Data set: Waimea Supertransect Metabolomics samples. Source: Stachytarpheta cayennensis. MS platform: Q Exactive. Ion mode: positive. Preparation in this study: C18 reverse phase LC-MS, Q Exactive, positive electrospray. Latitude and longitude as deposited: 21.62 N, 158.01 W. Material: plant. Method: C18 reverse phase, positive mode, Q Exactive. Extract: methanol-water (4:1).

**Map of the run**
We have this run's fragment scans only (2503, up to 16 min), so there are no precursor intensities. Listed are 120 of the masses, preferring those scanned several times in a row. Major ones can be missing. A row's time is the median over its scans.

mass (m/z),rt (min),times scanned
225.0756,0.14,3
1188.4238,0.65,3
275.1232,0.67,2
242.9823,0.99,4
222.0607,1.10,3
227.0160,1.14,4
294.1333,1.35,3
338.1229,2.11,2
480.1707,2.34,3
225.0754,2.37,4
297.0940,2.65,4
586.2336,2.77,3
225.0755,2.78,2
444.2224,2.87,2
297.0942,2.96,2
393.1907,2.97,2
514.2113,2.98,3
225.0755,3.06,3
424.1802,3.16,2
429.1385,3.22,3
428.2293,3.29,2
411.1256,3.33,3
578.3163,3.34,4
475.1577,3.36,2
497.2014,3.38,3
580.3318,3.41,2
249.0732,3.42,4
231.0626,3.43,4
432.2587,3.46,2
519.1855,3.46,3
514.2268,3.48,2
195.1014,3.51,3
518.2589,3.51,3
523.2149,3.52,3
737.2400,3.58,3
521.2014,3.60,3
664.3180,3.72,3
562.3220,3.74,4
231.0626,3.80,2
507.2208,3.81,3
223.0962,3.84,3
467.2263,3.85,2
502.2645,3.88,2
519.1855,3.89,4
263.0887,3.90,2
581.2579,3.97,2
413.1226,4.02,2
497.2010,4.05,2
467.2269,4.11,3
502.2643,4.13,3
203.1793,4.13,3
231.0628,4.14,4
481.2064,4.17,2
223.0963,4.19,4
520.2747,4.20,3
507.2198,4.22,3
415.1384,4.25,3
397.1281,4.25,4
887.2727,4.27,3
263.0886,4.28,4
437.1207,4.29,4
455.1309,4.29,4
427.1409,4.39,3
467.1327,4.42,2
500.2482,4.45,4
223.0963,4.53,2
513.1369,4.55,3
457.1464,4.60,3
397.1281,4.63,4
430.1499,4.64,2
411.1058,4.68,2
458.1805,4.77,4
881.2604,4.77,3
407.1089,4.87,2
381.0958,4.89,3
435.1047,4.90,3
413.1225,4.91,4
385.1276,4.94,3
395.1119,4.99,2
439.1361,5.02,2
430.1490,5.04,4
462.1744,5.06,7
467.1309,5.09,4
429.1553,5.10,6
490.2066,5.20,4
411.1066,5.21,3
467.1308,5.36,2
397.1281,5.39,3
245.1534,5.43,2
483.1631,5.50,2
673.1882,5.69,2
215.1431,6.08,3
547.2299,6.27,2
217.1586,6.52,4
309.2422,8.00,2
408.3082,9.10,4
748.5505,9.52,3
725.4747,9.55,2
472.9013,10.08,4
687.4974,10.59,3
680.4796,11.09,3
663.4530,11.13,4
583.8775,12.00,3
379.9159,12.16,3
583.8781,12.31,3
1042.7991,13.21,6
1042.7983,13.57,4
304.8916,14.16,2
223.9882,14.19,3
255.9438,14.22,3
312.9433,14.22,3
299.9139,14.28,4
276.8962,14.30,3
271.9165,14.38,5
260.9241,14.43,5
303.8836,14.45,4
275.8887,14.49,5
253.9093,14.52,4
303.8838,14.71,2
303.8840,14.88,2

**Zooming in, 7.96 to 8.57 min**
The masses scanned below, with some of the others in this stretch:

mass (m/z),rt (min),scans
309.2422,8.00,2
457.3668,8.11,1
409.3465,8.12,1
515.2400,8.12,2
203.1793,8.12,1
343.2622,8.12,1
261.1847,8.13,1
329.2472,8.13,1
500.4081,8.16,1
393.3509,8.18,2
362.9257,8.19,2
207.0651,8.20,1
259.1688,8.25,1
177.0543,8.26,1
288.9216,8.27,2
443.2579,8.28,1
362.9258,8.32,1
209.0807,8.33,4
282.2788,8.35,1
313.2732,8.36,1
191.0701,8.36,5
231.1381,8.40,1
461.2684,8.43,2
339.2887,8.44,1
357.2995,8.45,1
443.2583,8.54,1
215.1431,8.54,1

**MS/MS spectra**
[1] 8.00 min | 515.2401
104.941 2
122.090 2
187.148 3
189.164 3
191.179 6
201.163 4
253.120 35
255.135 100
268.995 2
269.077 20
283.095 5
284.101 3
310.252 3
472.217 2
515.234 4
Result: Likely formula C30H36O6 ([M+Na]+, ion C30H36NaO6+). Confidence 0.96.
Peak formulas, by exact mass: m/z 283.095 C15H16NaO4+; m/z 255.135 C15H20NaO2+; m/z 253.120 C15H18NaO2+; m/z 191.179 C14H23+

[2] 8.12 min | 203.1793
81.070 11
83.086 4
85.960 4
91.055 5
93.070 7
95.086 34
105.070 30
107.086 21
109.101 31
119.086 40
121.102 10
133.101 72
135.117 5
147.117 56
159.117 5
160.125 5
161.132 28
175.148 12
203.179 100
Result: Ion formula C15H23+; adduct and structure open. Confidence 1.00.
Peak formulas, by exact mass: m/z 203.179 C15H23+ (precursor); m/z 175.148 C13H19+ (loss of C2H4); m/z 161.132 C12H17+ (loss of C3H6); m/z 159.117 C12H15+ (loss of C3H8); m/z 147.117 C11H15+ (loss of C4H8); m/z 135.117 C10H15+ (loss of C5H8); m/z 133.101 C10H13+ (loss of C5H10); m/z 121.102 C9H13+ (loss of C6H10); m/z 119.086 C9H11+ (loss of C6H12); m/z 109.101 C8H13+ (loss of C7H10); m/z 107.086 C8H11+ (loss of C7H12); m/z 105.070 C8H9+ (loss of C7H14); m/z 95.086 C7H11+; m/z 93.070 C7H9+; m/z 91.055 C7H7+; m/z 83.086 C6H11+; m/z 81.070 C6H9+

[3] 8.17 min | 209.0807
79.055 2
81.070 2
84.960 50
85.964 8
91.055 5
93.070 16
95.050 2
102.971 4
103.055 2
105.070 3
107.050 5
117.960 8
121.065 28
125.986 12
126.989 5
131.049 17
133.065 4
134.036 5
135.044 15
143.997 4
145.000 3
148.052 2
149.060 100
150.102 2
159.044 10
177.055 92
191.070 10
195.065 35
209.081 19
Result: Ion formula C11H13O4+; adduct and structure open. Confidence 1.00.
Peak formulas, by exact mass: m/z 209.081 C11H13O4+ (precursor); m/z 195.065 C10H11O4+ (loss of CH2); m/z 191.070 C11H11O3+ (loss of H2O); m/z 177.055 C10H9O3+ (loss of CH4O); m/z 159.044 C10H7O2+; m/z 149.060 C9H9O2+ (loss of C2H4O2); m/z 135.044 C8H7O2+ (loss of C3H6O2); m/z 133.065 C9H9O+ (loss of C2H4O3); m/z 131.049 C9H7O+ (loss of C2H6O3); m/z 121.065 C8H9O+ (loss of C3H4O3); m/z 107.050 C7H7O+; m/z 93.070 C7H9+; m/z 91.055 C7H7+

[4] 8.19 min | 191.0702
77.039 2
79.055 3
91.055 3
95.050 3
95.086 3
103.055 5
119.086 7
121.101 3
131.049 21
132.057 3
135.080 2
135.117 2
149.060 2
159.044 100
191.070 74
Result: Ion formula C11H11O3+; adduct and structure open. Confidence 1.00.
Peak formulas, by exact mass: m/z 191.070 C11H11O3+ (precursor); m/z 159.044 C10H7O2+ (loss of CH4O); m/z 131.049 C9H7O+ (loss of C2H4O2); m/z 119.086 C9H11+ (loss of C2O3); m/z 103.055 C8H7+ (loss of C3H4O3)

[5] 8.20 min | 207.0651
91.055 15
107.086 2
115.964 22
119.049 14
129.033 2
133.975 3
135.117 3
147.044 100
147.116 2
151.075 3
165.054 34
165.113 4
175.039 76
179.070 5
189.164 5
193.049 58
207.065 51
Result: Ion formula C11H11O4+; adduct and structure open. Confidence 1.00.
Peak formulas, by exact mass: m/z 207.065 C11H11O4+ (precursor); m/z 193.049 C10H9O4+ (loss of CH2); m/z 179.070 C10H11O3+ (loss of CO); m/z 175.039 C10H7O3+ (loss of CH4O); m/z 165.054 C9H9O3+ (loss of C2H2O); m/z 147.044 C9H7O2+ (loss of C2H4O2); m/z 119.049 C8H7O+ (loss of C3H4O3); m/z 91.055 C7H7+

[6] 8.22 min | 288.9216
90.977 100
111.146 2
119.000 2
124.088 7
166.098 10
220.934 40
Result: Likely inorganic or metal-containing ion. Confidence 0.80.

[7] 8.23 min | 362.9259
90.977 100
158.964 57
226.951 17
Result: Likely salt cluster ion. Confidence 0.94.

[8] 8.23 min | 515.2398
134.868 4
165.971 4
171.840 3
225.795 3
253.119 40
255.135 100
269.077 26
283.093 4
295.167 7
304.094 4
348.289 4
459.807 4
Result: Likely formula C30H36O6 ([M+Na]+, ion C30H36NaO6+). Confidence 0.96.
Peak formulas, by exact mass: m/z 295.167 C18H24NaO2+; m/z 255.135 C15H20NaO2+; m/z 253.119 C15H18NaO2+

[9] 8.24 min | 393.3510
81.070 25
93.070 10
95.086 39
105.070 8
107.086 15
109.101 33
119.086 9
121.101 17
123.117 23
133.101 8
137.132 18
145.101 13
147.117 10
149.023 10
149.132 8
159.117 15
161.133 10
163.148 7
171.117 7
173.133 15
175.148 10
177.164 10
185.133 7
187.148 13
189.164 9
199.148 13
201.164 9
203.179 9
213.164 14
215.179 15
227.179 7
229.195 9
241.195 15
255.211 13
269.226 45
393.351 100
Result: Ion formula probably C29H45+. Confidence 0.87.
Peak formulas, by exact mass: m/z 393.351 C29H45+ (precursor); m/z 269.226 C20H29+; m/z 255.211 C19H27+; m/z 241.195 C18H25+; m/z 229.195 C17H25+; m/z 227.179 C17H23+; m/z 215.179 C16H23+; m/z 213.164 C16H21+; m/z 203.179 C15H23+; m/z 201.164 C15H21+; m/z 199.148 C15H19+; m/z 189.164 C14H21+; m/z 187.148 C14H19+; m/z 185.133 C14H17+; m/z 177.164 C13H21+; m/z 175.148 C13H19+; m/z 173.133 C13H17+; m/z 171.117 C13H15+; m/z 163.148 C12H19+; m/z 161.133 C12H17+; m/z 159.117 C12H15+; m/z 149.132 C11H17+; m/z 147.117 C11H15+; m/z 145.101 C11H13+; m/z 137.132 C10H17+; m/z 133.101 C10H13+; m/z 123.117 C9H15+; m/z 121.101 C9H13+; m/z 119.086 C9H11+; m/z 109.101 C8H13+; m/z 107.086 C8H11+; m/z 105.070 C8H9+; m/z 95.086 C7H11+; m/z 93.070 C7H9+; m/z 81.070 C6H9+

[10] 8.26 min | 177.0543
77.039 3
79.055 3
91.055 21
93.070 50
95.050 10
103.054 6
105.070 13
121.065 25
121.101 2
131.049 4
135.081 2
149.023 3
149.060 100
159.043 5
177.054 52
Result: Ion formula C10H9O3+; adduct and structure open. Confidence 1.00. Class: Benzofurans.
Peak formulas, by exact mass: m/z 177.054 C10H9O3+ (precursor); m/z 159.043 C10H7O2+ (loss of H2O); m/z 149.060 C9H9O2+ (loss of CO); m/z 131.049 C9H7O+ (loss of CH2O2); m/z 121.065 C8H9O+ (loss of C2O2); m/z 105.070 C8H9+ (loss of C2O3); m/z 103.054 C8H7+ (loss of C2H2O3); m/z 95.050 C6H7O+ (loss of C4H2O2); m/z 93.070 C7H9+ (loss of C3O3); m/z 91.055 C7H7+ (loss of C3H2O3)

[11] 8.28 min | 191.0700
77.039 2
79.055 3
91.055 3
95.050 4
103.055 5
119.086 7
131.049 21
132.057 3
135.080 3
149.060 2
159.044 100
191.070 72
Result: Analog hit: Sinapyl alcohol | COc1cc(C=CCO)cc(OC)c1O | [M+H-H2O]+ | delta -2.0157 | -H2. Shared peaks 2, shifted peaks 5. That gives C11H11O3+. The scaffold is a hypothesis.
Peak formulas, by exact mass: m/z 191.070 C11H11O3+ (precursor); m/z 159.044 C10H7O2+ (loss of CH4O); m/z 149.060 C9H9O2+ (loss of C2H2O); m/z 135.080 C9H11O+ (loss of C2O2); m/z 131.049 C9H7O+ (loss of C2H4O2); m/z 119.086 C9H11+ (loss of C2O3); m/z 103.055 C8H7+ (loss of C3H4O3); m/z 95.050 C6H7O+ (loss of C5H4O2); m/z 91.055 C7H7+; m/z 79.055 C6H7+; m/z 77.039 C6H5+

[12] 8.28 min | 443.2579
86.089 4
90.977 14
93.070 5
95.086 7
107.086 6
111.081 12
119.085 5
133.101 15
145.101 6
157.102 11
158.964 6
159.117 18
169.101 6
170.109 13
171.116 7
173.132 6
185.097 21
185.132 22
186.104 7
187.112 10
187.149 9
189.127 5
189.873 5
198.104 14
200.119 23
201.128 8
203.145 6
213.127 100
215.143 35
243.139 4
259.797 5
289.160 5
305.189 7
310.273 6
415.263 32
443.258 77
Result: Ion formula probably C30H35O3+. A better scan would help confirm this. Confidence 0.83.
Peak formulas, by exact mass: m/z 443.258 C30H35O3+ (precursor); m/z 415.263 C29H35O2+ (loss of CO); m/z 243.139 C16H19O2+; m/z 215.143 C15H19O+; m/z 213.127 C15H17O+; m/z 201.128 C14H17O+; m/z 200.119 C14H16O+•; m/z 198.104 C14H14O+•; m/z 189.127 C13H17O+; m/z 187.149 C14H19+; m/z 187.112 C13H15O+; m/z 185.132 C14H17+; m/z 185.097 C13H13O+; m/z 173.132 C13H17+; m/z 171.116 C13H15+; m/z 170.109 C13H14+•; m/z 169.101 C13H13+; m/z 159.117 C12H15+; m/z 157.102 C12H13+; m/z 145.101 C11H13+; m/z 133.101 C10H13+; m/z 119.085 C9H11+; m/z 111.081 C7H11O+; m/z 107.086 C8H11+; m/z 95.086 C7H11+; m/z 93.070 C7H9+

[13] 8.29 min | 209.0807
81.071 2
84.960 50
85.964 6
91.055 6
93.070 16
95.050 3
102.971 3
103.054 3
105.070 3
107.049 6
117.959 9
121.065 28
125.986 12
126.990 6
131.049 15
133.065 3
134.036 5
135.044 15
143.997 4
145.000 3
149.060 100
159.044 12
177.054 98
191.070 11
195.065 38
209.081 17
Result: Ion formula C11H13O4+; adduct and structure open. Confidence 1.00.
Peak formulas, by exact mass: m/z 209.081 C11H13O4+ (precursor); m/z 195.065 C10H11O4+ (loss of CH2); m/z 191.070 C11H11O3+ (loss of H2O); m/z 177.054 C10H9O3+ (loss of CH4O); m/z 159.044 C10H7O2+; m/z 149.060 C9H9O2+ (loss of C2H4O2); m/z 135.044 C8H7O2+ (loss of C3H6O2); m/z 131.049 C9H7O+ (loss of C2H6O3); m/z 121.065 C8H9O+ (loss of C3H4O3); m/z 107.049 C7H7O+; m/z 93.070 C7H9+; m/z 91.055 C7H7+

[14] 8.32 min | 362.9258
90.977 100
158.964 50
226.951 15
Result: Likely salt cluster ion. Confidence 0.94.

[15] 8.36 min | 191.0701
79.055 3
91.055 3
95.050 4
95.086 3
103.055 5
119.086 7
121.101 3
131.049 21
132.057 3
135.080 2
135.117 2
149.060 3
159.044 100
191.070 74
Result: Ion formula C11H11O3+; adduct and structure open. Confidence 1.00.
Peak formulas, by exact mass: m/z 191.070 C11H11O3+ (precursor); m/z 159.044 C10H7O2+ (loss of CH4O); m/z 131.049 C9H7O+ (loss of C2H4O2); m/z 119.086 C9H11+ (loss of C2O3); m/z 103.055 C8H7+ (loss of C3H4O3)

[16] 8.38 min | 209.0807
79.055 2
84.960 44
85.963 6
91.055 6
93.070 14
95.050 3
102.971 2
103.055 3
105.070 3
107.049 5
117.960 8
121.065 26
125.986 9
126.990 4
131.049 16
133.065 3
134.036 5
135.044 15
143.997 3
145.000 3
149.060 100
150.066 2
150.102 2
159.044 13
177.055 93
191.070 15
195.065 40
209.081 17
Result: Ion formula C11H13O4+; adduct and structure open. Confidence 1.00.
Peak formulas, by exact mass: m/z 209.081 C11H13O4+ (precursor); m/z 195.065 C10H11O4+ (loss of CH2); m/z 191.070 C11H11O3+ (loss of H2O); m/z 177.055 C10H9O3+ (loss of CH4O); m/z 159.044 C10H7O2+; m/z 149.060 C9H9O2+ (loss of C2H4O2); m/z 135.044 C8H7O2+ (loss of C3H6O2); m/z 131.049 C9H7O+ (loss of C2H6O3); m/z 121.065 C8H9O+ (loss of C3H4O3); m/z 107.049 C7H7O+; m/z 93.070 C7H9+; m/z 91.055 C7H7+

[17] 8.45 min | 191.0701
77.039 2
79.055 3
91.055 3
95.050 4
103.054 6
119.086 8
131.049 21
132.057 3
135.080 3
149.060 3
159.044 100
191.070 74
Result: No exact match. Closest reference: Sinapyl alcohol, COc1cc(C=CCO)cc(OC)c1O ([M+H-H2O]+ 193.0859), shifted by -2.0157 (-H2). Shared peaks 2, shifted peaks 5. Ion formula C11H11O3+. The formula is firmer than the structure.
Peak formulas, by exact mass: m/z 191.070 C11H11O3+ (precursor); m/z 159.044 C10H7O2+ (loss of CH4O); m/z 149.060 C9H9O2+ (loss of C2H2O); m/z 135.080 C9H11O+ (loss of C2O2); m/z 131.049 C9H7O+ (loss of C2H4O2); m/z 119.086 C9H11+ (loss of C2O3); m/z 103.054 C8H7+ (loss of C3H4O3); m/z 95.050 C6H7O+ (loss of C5H4O2); m/z 91.055 C7H7+; m/z 79.055 C6H7+; m/z 77.039 C6H5+

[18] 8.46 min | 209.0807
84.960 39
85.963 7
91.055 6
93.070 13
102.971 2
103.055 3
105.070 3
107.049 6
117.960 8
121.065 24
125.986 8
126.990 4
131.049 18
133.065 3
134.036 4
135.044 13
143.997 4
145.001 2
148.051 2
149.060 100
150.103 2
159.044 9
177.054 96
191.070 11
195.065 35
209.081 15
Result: Ion formula C11H13O4+; adduct and structure open. Confidence 1.00.
Peak formulas, by exact mass: m/z 209.081 C11H13O4+ (precursor); m/z 195.065 C10H11O4+ (loss of CH2); m/z 191.070 C11H11O3+ (loss of H2O); m/z 177.054 C10H9O3+ (loss of CH4O); m/z 159.044 C10H7O2+; m/z 149.060 C9H9O2+ (loss of C2H4O2); m/z 135.044 C8H7O2+ (loss of C3H6O2); m/z 131.049 C9H7O+ (loss of C2H6O3); m/z 121.065 C8H9O+ (loss of C3H4O3); m/z 107.049 C7H7O+; m/z 93.070 C7H9+; m/z 91.055 C7H7+

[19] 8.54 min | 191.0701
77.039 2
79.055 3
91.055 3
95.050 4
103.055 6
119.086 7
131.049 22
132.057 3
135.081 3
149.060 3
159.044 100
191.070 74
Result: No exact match. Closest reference: Sinapyl alcohol, COc1cc(C=CCO)cc(OC)c1O ([M+H-H2O]+ 193.0859), shifted by -2.0157 (-H2). (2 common, 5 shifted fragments) Ion formula C11H11O3+. The formula is firmer than the structure.
Peak formulas, by exact mass: m/z 191.070 C11H11O3+ (precursor); m/z 159.044 C10H7O2+ (loss of CH4O); m/z 149.060 C9H9O2+ (loss of C2H2O); m/z 135.081 C9H11O+ (loss of C2O2); m/z 131.049 C9H7O+ (loss of C2H4O2); m/z 119.086 C9H11+ (loss of C2O3); m/z 103.055 C8H7+ (loss of C3H4O3); m/z 95.050 C6H7O+ (loss of C5H4O2); m/z 91.055 C7H7+; m/z 79.055 C6H7+; m/z 77.039 C6H5+

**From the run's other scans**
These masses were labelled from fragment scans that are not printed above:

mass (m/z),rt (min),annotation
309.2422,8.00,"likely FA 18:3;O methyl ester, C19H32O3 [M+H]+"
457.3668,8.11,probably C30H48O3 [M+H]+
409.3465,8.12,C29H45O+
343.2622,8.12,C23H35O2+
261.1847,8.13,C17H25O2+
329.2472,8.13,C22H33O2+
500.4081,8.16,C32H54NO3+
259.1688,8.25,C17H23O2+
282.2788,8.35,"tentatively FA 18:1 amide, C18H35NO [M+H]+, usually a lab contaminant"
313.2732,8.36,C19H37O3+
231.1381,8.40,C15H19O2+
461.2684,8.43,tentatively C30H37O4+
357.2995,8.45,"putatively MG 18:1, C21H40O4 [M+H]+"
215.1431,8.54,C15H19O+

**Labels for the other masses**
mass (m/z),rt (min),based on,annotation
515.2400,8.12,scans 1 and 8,probably C30H36O6 [M+Na]+
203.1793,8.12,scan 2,C15H23+
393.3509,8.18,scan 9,tentatively C29H45+
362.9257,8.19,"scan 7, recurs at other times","probably a salt cluster ion (perhaps background, or a peak's tail)"
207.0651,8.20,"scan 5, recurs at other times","C11H11O4+ (perhaps background, or a peak's tail)"
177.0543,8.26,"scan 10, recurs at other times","C10H9O3+ (perhaps background, or a peak's tail)"
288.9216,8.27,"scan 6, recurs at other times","probably an inorganic or metal-containing ion (perhaps background, or a peak's tail)"
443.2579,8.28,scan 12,tentatively C30H35O3+
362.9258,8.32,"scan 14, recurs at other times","probably a salt cluster ion (perhaps background, or a peak's tail)"
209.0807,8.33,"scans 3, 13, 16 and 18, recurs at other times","C11H13O4+ (perhaps background, or a peak's tail)"
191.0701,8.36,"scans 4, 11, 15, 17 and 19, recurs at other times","C11H11O3+ (perhaps background, or a peak's tail)"
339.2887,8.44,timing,probably [M+H-H2O]+ of the molecule that gives 357.2995 (putatively MG 18:1)
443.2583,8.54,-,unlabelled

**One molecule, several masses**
- At 8.45 min, 2 masses probably come from one molecule, putatively MG 18:1 (C21H40O4): 357.2995 [M+H]+ and 339.2887 [M+H-H2O]+.